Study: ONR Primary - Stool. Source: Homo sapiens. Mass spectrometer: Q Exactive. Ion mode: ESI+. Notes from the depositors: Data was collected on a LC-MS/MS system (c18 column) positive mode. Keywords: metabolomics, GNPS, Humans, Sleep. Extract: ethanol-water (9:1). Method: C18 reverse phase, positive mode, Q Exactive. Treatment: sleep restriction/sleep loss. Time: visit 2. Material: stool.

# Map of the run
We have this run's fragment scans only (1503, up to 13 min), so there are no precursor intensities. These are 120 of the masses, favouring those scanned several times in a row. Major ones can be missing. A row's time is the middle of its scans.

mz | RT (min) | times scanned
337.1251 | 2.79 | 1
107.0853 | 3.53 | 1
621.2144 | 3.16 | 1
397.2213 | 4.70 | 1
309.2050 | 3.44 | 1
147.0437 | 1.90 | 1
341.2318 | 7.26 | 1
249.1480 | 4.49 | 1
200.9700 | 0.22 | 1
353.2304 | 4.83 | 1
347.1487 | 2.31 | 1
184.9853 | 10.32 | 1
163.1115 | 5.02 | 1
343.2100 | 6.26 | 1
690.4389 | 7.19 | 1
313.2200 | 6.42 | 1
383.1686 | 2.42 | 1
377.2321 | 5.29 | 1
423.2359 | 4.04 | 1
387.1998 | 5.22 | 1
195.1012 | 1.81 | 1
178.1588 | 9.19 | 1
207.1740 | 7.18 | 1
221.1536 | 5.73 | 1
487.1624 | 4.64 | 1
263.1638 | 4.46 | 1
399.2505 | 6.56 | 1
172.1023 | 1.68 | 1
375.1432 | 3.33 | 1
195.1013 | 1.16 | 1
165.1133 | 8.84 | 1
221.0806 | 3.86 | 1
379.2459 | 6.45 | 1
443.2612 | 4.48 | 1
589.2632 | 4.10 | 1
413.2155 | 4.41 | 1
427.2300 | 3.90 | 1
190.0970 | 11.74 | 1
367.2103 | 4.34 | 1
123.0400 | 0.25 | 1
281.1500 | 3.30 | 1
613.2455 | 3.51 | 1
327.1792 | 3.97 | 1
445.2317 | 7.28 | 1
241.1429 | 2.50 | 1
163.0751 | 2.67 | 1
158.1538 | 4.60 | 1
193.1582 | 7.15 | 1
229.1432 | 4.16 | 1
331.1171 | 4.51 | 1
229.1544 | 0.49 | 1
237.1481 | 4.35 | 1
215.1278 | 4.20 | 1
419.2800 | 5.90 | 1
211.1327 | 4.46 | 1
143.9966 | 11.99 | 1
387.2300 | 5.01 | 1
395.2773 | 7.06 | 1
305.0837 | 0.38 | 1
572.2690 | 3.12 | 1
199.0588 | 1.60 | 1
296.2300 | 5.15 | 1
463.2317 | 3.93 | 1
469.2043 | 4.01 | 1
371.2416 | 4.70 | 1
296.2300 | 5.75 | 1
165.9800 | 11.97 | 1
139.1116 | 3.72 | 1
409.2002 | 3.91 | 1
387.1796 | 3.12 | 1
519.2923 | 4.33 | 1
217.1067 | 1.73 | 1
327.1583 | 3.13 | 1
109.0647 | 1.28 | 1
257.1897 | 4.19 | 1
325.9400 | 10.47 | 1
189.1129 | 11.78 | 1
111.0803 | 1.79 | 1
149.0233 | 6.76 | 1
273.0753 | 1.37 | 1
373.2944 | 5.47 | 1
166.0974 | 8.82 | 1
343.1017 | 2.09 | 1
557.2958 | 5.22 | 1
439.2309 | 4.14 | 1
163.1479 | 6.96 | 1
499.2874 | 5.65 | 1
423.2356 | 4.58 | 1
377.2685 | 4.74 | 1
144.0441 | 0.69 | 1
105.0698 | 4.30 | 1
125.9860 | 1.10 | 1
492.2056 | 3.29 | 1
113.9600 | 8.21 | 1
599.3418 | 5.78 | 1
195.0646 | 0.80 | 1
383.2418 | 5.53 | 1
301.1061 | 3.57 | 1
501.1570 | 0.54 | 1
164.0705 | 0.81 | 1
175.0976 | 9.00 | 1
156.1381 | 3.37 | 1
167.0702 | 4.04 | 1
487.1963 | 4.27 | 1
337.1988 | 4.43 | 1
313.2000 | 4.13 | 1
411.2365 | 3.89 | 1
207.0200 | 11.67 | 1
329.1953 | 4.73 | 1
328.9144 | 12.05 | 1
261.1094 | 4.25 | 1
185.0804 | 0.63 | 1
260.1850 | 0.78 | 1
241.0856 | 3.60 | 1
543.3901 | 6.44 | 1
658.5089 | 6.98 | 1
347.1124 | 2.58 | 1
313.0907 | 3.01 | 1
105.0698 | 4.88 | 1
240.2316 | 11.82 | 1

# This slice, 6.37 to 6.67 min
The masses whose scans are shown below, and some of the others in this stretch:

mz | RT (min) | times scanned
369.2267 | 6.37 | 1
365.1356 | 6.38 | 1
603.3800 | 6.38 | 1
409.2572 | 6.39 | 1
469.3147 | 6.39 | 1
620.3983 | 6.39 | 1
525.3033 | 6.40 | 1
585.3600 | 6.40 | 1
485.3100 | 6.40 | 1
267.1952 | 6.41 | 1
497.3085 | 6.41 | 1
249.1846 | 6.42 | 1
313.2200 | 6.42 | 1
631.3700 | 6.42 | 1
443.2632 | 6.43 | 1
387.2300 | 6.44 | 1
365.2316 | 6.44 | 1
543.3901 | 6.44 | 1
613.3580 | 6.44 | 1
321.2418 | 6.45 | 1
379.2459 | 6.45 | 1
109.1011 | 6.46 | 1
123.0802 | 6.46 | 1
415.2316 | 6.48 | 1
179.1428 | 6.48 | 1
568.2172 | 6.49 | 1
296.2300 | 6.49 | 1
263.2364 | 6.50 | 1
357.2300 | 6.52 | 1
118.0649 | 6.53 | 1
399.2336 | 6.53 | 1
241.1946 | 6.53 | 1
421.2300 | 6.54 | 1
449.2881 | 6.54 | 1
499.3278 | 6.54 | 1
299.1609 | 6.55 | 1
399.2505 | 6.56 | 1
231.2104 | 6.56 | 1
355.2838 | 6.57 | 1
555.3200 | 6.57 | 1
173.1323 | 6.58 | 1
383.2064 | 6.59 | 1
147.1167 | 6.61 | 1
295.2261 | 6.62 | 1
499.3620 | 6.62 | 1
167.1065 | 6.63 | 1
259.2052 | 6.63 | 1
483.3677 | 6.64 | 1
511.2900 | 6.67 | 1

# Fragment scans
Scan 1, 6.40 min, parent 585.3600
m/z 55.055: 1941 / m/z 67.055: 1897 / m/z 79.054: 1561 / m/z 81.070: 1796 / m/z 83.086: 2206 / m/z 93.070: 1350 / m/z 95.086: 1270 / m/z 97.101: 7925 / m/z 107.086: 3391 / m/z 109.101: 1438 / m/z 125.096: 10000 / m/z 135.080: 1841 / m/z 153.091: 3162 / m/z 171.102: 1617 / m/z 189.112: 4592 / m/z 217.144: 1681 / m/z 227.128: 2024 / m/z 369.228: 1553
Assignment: Tentative composition C31H53O10+. Another ion of the same compound would help confirm this.

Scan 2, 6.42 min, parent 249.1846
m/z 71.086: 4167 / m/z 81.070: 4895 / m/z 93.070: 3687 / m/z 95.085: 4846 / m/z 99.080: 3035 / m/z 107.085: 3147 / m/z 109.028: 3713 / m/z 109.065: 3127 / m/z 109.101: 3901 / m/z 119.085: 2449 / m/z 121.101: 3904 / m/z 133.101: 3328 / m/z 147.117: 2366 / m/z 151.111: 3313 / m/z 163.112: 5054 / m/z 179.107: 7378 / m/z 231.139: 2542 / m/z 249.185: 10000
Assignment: Fragment formulas: 179.107 C11H15O2+, 163.112 C11H15O+, 121.101 C9H13+, 95.085 C7H11+, 81.070 C6H9+, 71.086 C5H11+. The ion is C16H25O2+.

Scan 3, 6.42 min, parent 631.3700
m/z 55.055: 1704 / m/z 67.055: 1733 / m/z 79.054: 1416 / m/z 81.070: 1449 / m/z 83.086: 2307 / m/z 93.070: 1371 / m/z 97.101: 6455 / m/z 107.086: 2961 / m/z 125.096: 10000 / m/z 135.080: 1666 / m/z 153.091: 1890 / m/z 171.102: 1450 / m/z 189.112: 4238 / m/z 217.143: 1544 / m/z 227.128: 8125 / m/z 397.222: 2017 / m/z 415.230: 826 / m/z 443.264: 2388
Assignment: Assigned product ions: 227.128 C12H19O4+, 125.096 C8H13O+. Likely formula C32H54O12 ([M+H]+, ion C32H55O12+).

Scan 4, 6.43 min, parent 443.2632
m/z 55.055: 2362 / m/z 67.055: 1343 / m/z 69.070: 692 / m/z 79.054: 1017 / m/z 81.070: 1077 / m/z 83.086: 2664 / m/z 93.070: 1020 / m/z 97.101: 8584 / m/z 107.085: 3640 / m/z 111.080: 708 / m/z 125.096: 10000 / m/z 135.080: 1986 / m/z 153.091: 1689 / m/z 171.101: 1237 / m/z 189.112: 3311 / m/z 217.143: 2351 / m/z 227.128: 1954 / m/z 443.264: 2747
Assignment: Tentative composition C23H39O8+.

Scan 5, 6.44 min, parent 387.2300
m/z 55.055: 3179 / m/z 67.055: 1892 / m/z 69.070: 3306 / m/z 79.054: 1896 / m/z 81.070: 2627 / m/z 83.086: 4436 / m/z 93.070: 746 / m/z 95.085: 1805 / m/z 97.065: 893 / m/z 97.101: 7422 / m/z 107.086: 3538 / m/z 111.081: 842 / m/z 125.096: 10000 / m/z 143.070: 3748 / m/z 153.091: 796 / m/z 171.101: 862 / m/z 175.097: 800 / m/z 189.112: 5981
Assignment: Small ions: 143.070 C7H11O3+, 125.096 C8H13O+, 107.086 C8H11+, 97.101 C7H13+, 83.086 C6H11+. Formula: undetermined. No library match.

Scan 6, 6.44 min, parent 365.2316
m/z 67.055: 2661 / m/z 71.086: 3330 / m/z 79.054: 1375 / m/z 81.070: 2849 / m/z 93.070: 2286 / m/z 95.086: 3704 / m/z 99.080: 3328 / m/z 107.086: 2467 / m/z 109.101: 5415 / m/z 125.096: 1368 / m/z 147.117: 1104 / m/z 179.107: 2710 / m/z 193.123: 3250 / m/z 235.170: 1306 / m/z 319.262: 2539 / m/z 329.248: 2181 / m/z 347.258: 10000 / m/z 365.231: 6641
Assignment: Fragments: 193.123 C12H17O2+, 109.101 C8H13+, 99.080 C6H11O+, 95.086 C7H11+, 81.070 C6H9+, 71.086 C5H11+. The ion is C21H33O5+.

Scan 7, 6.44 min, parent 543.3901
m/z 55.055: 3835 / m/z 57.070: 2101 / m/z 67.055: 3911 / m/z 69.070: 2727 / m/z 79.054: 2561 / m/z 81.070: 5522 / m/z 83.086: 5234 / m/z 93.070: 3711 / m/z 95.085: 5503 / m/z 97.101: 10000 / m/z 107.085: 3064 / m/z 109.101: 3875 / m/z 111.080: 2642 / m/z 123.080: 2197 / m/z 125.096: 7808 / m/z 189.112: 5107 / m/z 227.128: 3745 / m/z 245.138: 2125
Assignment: Tentative composition C30H55O8+.

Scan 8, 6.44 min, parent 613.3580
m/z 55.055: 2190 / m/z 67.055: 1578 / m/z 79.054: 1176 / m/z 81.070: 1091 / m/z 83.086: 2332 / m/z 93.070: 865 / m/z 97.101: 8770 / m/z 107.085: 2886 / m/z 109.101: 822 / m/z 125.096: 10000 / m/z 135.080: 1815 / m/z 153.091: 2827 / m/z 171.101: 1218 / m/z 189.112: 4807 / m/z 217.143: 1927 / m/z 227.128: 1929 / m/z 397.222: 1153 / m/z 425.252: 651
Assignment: Elutes with scan 3, and together they fit one molecule, C32H54O12, as [M+H]+ there and [M+H-H2O]+ here. The ion is then C32H53O11+.

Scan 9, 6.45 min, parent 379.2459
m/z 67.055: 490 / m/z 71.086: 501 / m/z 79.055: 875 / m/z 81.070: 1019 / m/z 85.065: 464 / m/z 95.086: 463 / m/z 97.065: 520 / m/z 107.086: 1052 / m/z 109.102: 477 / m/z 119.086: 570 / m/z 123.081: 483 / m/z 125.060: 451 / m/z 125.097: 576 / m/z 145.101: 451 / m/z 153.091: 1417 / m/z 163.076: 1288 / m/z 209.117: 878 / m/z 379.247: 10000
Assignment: Formula candidates: C22H35O5+, score 0.87. If C22H35O5+: fragment formulas: 163.076 C10H11O2+, 153.091 C9H13O2+, 107.086 C8H11+. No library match. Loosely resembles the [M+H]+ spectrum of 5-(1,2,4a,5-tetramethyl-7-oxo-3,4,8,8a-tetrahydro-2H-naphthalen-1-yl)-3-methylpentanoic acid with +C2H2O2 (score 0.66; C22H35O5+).

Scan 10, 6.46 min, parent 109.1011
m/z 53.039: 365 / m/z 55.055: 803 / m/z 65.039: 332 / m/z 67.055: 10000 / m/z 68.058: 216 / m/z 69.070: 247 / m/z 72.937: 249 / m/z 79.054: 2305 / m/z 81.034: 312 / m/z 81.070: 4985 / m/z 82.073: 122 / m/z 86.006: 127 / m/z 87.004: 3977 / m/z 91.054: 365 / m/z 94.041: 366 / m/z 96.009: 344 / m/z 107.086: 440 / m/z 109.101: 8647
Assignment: Peaks explained: 81.070 C6H9+, 79.054 C6H7+, 67.055 C5H7+, 55.055 C4H7+. The ion is C8H13+. Possibly formed in the source.

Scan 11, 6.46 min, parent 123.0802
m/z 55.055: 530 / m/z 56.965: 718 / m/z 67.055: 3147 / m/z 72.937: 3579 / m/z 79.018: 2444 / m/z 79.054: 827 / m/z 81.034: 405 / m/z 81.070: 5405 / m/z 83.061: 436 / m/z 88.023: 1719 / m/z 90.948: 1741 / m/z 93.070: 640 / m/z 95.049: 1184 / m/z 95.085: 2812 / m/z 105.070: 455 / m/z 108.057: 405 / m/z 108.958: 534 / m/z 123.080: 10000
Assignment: Assigned ions: 95.085 C7H11+, 81.070 C6H9+, 67.055 C5H7+. The ion is C8H11O+.

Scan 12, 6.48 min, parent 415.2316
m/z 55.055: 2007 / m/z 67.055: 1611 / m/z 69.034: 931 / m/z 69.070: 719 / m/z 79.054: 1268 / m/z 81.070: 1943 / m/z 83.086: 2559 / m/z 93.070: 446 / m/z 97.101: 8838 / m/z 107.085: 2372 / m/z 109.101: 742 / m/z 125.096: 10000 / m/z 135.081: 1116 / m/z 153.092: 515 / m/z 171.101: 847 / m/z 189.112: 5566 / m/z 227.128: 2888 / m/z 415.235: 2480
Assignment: Assigned ions: 125.096 C8H13O+, 97.101 C7H13+. The ion is C21H35O8+.

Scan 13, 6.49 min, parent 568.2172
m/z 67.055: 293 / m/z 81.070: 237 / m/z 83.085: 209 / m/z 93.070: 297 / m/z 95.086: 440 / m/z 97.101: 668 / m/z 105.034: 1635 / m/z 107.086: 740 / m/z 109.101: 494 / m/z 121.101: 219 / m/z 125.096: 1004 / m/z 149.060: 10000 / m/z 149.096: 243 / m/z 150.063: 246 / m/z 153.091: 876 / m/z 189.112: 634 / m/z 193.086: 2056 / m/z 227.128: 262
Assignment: Fragment formulas: 193.086 C11H13O3+, 149.060 C9H9O2+, 125.096 C8H13O+, 105.034 C7H5O+. Likely formula C30H30O10 ([M+NH4]+, ion C30H34NO10+).
Possible structures for C30H30O10 [M+NH4]+ (probability): O=C(OCCOCCOC(=O)c1ccccc1C(=O)OCCOCCOC(=O)c1ccccc1)c1ccccc1 (in silico) 18%; none of these 82%

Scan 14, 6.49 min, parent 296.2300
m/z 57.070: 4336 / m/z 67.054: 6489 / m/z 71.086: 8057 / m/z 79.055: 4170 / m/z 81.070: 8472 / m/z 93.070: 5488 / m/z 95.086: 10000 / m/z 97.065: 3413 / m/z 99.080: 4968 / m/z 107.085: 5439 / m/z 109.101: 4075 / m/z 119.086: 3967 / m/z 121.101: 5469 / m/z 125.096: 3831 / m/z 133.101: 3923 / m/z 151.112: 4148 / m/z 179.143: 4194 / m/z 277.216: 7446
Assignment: Likely formula C18H30O3 ([M+H]+, ion C18H31O3+). The selected precursor is its M+1 isotope peak.

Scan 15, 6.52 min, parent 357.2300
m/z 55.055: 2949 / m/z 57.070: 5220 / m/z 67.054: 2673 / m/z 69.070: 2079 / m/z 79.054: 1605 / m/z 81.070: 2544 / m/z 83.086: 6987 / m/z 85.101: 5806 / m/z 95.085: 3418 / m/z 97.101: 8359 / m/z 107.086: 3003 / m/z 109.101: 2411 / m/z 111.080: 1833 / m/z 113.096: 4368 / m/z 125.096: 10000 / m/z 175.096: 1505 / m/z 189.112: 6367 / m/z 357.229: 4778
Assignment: Small ions: 125.096 C8H13O+, 97.101 C7H13+, 85.101 C6H13+, 83.086 C6H11+, 57.070 C4H9+. Formula: undetermined. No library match.

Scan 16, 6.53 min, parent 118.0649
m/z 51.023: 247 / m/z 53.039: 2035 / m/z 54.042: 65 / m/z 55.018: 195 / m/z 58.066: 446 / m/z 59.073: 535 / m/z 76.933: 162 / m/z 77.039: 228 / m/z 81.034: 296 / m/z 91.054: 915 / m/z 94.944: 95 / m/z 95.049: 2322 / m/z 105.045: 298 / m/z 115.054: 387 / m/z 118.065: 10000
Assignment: Neutral losses: HCN to 91.054. Peaks explained: 91.054 C7H7+, 53.039 C4H5+, 51.023 C4H3+. Tentative composition C8H8N+.

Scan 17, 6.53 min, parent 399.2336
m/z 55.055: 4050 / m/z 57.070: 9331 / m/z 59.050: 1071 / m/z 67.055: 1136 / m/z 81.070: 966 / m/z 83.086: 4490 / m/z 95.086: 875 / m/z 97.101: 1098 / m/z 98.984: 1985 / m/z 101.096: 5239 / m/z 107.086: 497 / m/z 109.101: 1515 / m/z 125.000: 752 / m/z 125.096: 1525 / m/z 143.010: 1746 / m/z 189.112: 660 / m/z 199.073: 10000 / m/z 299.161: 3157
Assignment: Small ions: 125.096 C8H13O+, 101.096 C6H13O+, 83.086 C6H11+, 57.070 C4H9+, 55.055 C4H7+. Formula: undetermined. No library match.

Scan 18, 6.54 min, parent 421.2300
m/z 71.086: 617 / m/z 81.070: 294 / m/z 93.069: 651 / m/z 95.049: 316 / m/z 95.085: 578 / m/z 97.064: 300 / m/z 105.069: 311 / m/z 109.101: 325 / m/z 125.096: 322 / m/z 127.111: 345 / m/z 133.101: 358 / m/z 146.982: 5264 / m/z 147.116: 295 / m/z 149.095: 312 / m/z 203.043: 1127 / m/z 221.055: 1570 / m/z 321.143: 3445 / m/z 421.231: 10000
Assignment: [M+Na]+ of C18H39O7P; best candidate, uncertain: Tri(butoxyethyl)phosphate, CCCCOCCOP(=O)(OCCOCCCC)OCCOCCCC. A better scan would help confirm this.
Possible structures for C18H39O7P [M+Na]+ (probability): Tri(butoxyethyl)phosphate, CCCCOCCOP(=O)(OCCOCCCC)OCCOCCCC 64%; none of these 36%

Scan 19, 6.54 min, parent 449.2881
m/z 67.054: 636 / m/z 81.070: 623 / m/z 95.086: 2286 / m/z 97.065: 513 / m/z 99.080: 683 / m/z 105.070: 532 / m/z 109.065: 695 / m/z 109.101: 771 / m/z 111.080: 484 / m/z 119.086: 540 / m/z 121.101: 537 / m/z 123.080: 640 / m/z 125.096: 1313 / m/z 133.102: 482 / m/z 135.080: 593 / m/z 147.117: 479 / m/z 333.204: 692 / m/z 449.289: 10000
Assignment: Small ions: 125.096 C8H13O+, 109.101 C8H13+, 109.065 C7H9O+, 99.080 C6H11O+, 95.086 C7H11+. Formula candidates: C26H41O6+, score 0.57. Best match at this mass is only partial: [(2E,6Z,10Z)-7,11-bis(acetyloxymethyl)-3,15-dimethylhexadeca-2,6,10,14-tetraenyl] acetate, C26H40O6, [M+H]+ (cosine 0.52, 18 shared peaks). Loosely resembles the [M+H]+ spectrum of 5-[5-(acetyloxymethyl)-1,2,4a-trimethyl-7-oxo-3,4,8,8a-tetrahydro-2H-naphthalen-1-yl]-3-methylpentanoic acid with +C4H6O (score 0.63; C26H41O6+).

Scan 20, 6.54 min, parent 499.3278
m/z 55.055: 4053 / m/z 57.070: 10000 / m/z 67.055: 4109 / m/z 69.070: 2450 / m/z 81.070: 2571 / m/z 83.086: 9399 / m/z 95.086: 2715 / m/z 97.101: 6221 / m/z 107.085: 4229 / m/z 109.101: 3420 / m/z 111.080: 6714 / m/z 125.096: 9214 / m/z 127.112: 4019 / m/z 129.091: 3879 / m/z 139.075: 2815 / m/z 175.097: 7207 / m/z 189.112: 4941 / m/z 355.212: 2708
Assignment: Small ions: 125.096 C8H13O+, 111.080 C7H11O+, 97.101 C7H13+, 83.086 C6H11+, 57.070 C4H9+. Formula: undetermined. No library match.

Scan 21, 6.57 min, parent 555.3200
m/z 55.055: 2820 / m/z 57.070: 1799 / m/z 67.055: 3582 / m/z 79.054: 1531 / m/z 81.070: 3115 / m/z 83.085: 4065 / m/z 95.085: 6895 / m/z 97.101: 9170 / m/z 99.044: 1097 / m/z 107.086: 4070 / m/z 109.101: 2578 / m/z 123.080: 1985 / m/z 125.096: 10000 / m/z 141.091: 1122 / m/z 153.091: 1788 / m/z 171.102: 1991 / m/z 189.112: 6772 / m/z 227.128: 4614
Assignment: Small ions: 125.096 C8H13O+, 107.086 C8H11+, 97.101 C7H13+, 95.085 C7H11+, 83.085 C6H11+. Formula candidates: C35H43N2O4+, score 0.27. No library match.

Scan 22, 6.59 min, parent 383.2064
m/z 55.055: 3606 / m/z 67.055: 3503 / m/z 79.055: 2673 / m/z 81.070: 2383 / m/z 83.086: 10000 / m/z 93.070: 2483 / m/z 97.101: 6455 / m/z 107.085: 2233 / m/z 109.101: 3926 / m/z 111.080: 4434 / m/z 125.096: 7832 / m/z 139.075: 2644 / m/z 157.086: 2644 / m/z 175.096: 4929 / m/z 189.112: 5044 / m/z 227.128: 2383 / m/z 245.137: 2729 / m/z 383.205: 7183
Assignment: Tentative composition C20H31O7+. Another ion of the same compound would help confirm this.

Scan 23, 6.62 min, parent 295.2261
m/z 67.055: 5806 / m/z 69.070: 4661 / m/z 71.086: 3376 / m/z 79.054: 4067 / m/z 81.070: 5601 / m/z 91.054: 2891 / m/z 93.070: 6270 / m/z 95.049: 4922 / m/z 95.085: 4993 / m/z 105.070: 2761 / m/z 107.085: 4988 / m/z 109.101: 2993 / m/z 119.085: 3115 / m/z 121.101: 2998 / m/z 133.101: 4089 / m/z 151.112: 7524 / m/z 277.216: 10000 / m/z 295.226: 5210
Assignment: Neutral losses: H2O to 277.216. Assigned product ions: 277.216 C18H29O2+, 151.112 C10H15O+. A weak lead: FA 18:3;O, C18H30O3, [M+H]+.

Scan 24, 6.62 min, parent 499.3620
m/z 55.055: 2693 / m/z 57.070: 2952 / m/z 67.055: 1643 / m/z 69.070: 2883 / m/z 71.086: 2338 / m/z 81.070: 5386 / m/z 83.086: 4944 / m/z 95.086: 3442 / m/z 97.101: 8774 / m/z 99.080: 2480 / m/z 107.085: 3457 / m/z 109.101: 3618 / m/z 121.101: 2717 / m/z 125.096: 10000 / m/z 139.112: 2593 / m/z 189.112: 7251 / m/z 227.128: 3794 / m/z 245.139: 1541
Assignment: Fragment formulas: 189.112 C9H17O4+, 125.096 C8H13O+, 97.101 C7H13+, 81.070 C6H9+. Tentative composition C28H51O7+.

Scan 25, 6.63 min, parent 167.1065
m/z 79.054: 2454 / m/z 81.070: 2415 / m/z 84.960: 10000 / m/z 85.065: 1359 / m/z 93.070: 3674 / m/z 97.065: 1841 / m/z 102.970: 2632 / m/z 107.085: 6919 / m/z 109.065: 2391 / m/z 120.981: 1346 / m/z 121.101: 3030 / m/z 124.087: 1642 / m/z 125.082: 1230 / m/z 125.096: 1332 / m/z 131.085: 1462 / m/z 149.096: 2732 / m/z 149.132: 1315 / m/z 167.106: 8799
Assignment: Neutral losses: H2O to 149.096, 2 H2O to 131.085, CH2O2 to 121.101, C2H4O2 to 107.085. Assigned ions: 121.101 C9H13+, 107.085 C8H11+, 93.070 C7H9+. The ion is C10H15O2+.

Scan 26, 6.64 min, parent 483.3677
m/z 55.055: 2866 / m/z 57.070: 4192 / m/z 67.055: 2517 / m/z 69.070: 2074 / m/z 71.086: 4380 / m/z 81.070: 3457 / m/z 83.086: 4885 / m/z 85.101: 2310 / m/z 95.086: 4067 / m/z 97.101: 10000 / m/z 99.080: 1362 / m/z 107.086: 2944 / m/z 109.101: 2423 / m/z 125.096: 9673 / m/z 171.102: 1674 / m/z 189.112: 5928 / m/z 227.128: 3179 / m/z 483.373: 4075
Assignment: Formula candidates: C28H51O6+, score 0.89. The first would be C28H50O6 as [M+H]+. If C28H51O6+: fragments: 189.112 C9H17O4+, 125.096 C8H13O+, 97.101 C7H13+, 83.086 C6H11+, 71.086 C5H11+, 57.070 C4H9+. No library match.

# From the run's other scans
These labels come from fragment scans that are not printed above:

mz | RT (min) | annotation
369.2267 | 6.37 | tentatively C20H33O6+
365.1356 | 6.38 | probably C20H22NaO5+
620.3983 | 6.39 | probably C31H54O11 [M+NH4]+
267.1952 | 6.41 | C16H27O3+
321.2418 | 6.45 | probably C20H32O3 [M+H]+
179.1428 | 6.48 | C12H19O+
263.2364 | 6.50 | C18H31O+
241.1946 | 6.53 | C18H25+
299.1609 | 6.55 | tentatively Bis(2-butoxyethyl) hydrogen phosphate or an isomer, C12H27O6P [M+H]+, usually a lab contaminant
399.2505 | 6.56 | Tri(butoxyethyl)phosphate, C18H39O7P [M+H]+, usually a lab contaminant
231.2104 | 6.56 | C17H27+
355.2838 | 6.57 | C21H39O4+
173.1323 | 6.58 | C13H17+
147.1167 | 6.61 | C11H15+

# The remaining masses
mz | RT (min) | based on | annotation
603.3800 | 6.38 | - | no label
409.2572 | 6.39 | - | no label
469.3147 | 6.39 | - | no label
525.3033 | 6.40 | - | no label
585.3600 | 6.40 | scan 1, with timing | probably [M+H-H2O]+ of the molecule that gives 620.3983 (C31H54O11)
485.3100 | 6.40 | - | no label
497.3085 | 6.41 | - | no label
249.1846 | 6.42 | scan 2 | C16H25O2+
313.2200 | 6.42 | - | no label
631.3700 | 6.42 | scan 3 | probably C32H54O12 [M+H]+
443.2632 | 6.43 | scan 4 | tentatively C23H39O8+
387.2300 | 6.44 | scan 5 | no label
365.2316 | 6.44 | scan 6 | C21H33O5+
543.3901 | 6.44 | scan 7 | tentatively C30H55O8+
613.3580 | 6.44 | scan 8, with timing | probably [M+H-H2O]+ of the molecule that gives 631.3700 (C32H54O12)
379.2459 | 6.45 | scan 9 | no label
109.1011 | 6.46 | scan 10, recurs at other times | C8H13+ (perhaps background, or a peak's tail)
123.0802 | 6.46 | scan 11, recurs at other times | C8H11O+ (perhaps background, or a peak's tail)
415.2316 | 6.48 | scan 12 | C21H35O8+
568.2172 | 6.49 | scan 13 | probably C30H30O10 [M+NH4]+
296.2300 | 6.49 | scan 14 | perhaps an isotope peak of C18H31O3+
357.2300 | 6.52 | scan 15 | no label
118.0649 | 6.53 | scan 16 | tentatively C8H8N+
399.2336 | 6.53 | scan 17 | no label
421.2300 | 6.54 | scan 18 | tentatively Tri(butoxyethyl)phosphate, C18H39O7P [M+Na]+, usually a lab contaminant
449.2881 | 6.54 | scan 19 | no label
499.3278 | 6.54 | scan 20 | no label
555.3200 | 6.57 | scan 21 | no label
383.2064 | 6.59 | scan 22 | tentatively C20H31O7+
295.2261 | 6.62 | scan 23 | tentatively FA 18:3;O, C18H30O3 [M+H]+
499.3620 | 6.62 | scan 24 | tentatively C28H51O7+
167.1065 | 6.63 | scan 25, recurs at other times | C10H15O2+ (perhaps background, or a peak's tail)
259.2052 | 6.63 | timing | probably [M+H-2H2O]+ of the molecule that gives 295.2261 (tentatively FA 18:3;O)
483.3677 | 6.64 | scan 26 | no label
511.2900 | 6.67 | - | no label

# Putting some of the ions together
- At 6.39 min, 2 masses probably come from one molecule, C31H54O11: 620.3983 [M+NH4]+ and 585.3600 [M+H-H2O]+.
- At 6.42 min, 2 masses probably come from one molecule, C32H54O12: 631.3700 [M+H]+ and 613.3580 [M+H-H2O]+.
- At 6.62 min, 2 masses probably come from one molecule, tentatively FA 18:3;O (C18H30O3): 295.2261 [M+H]+ and 259.2052 [M+H-2H2O]+.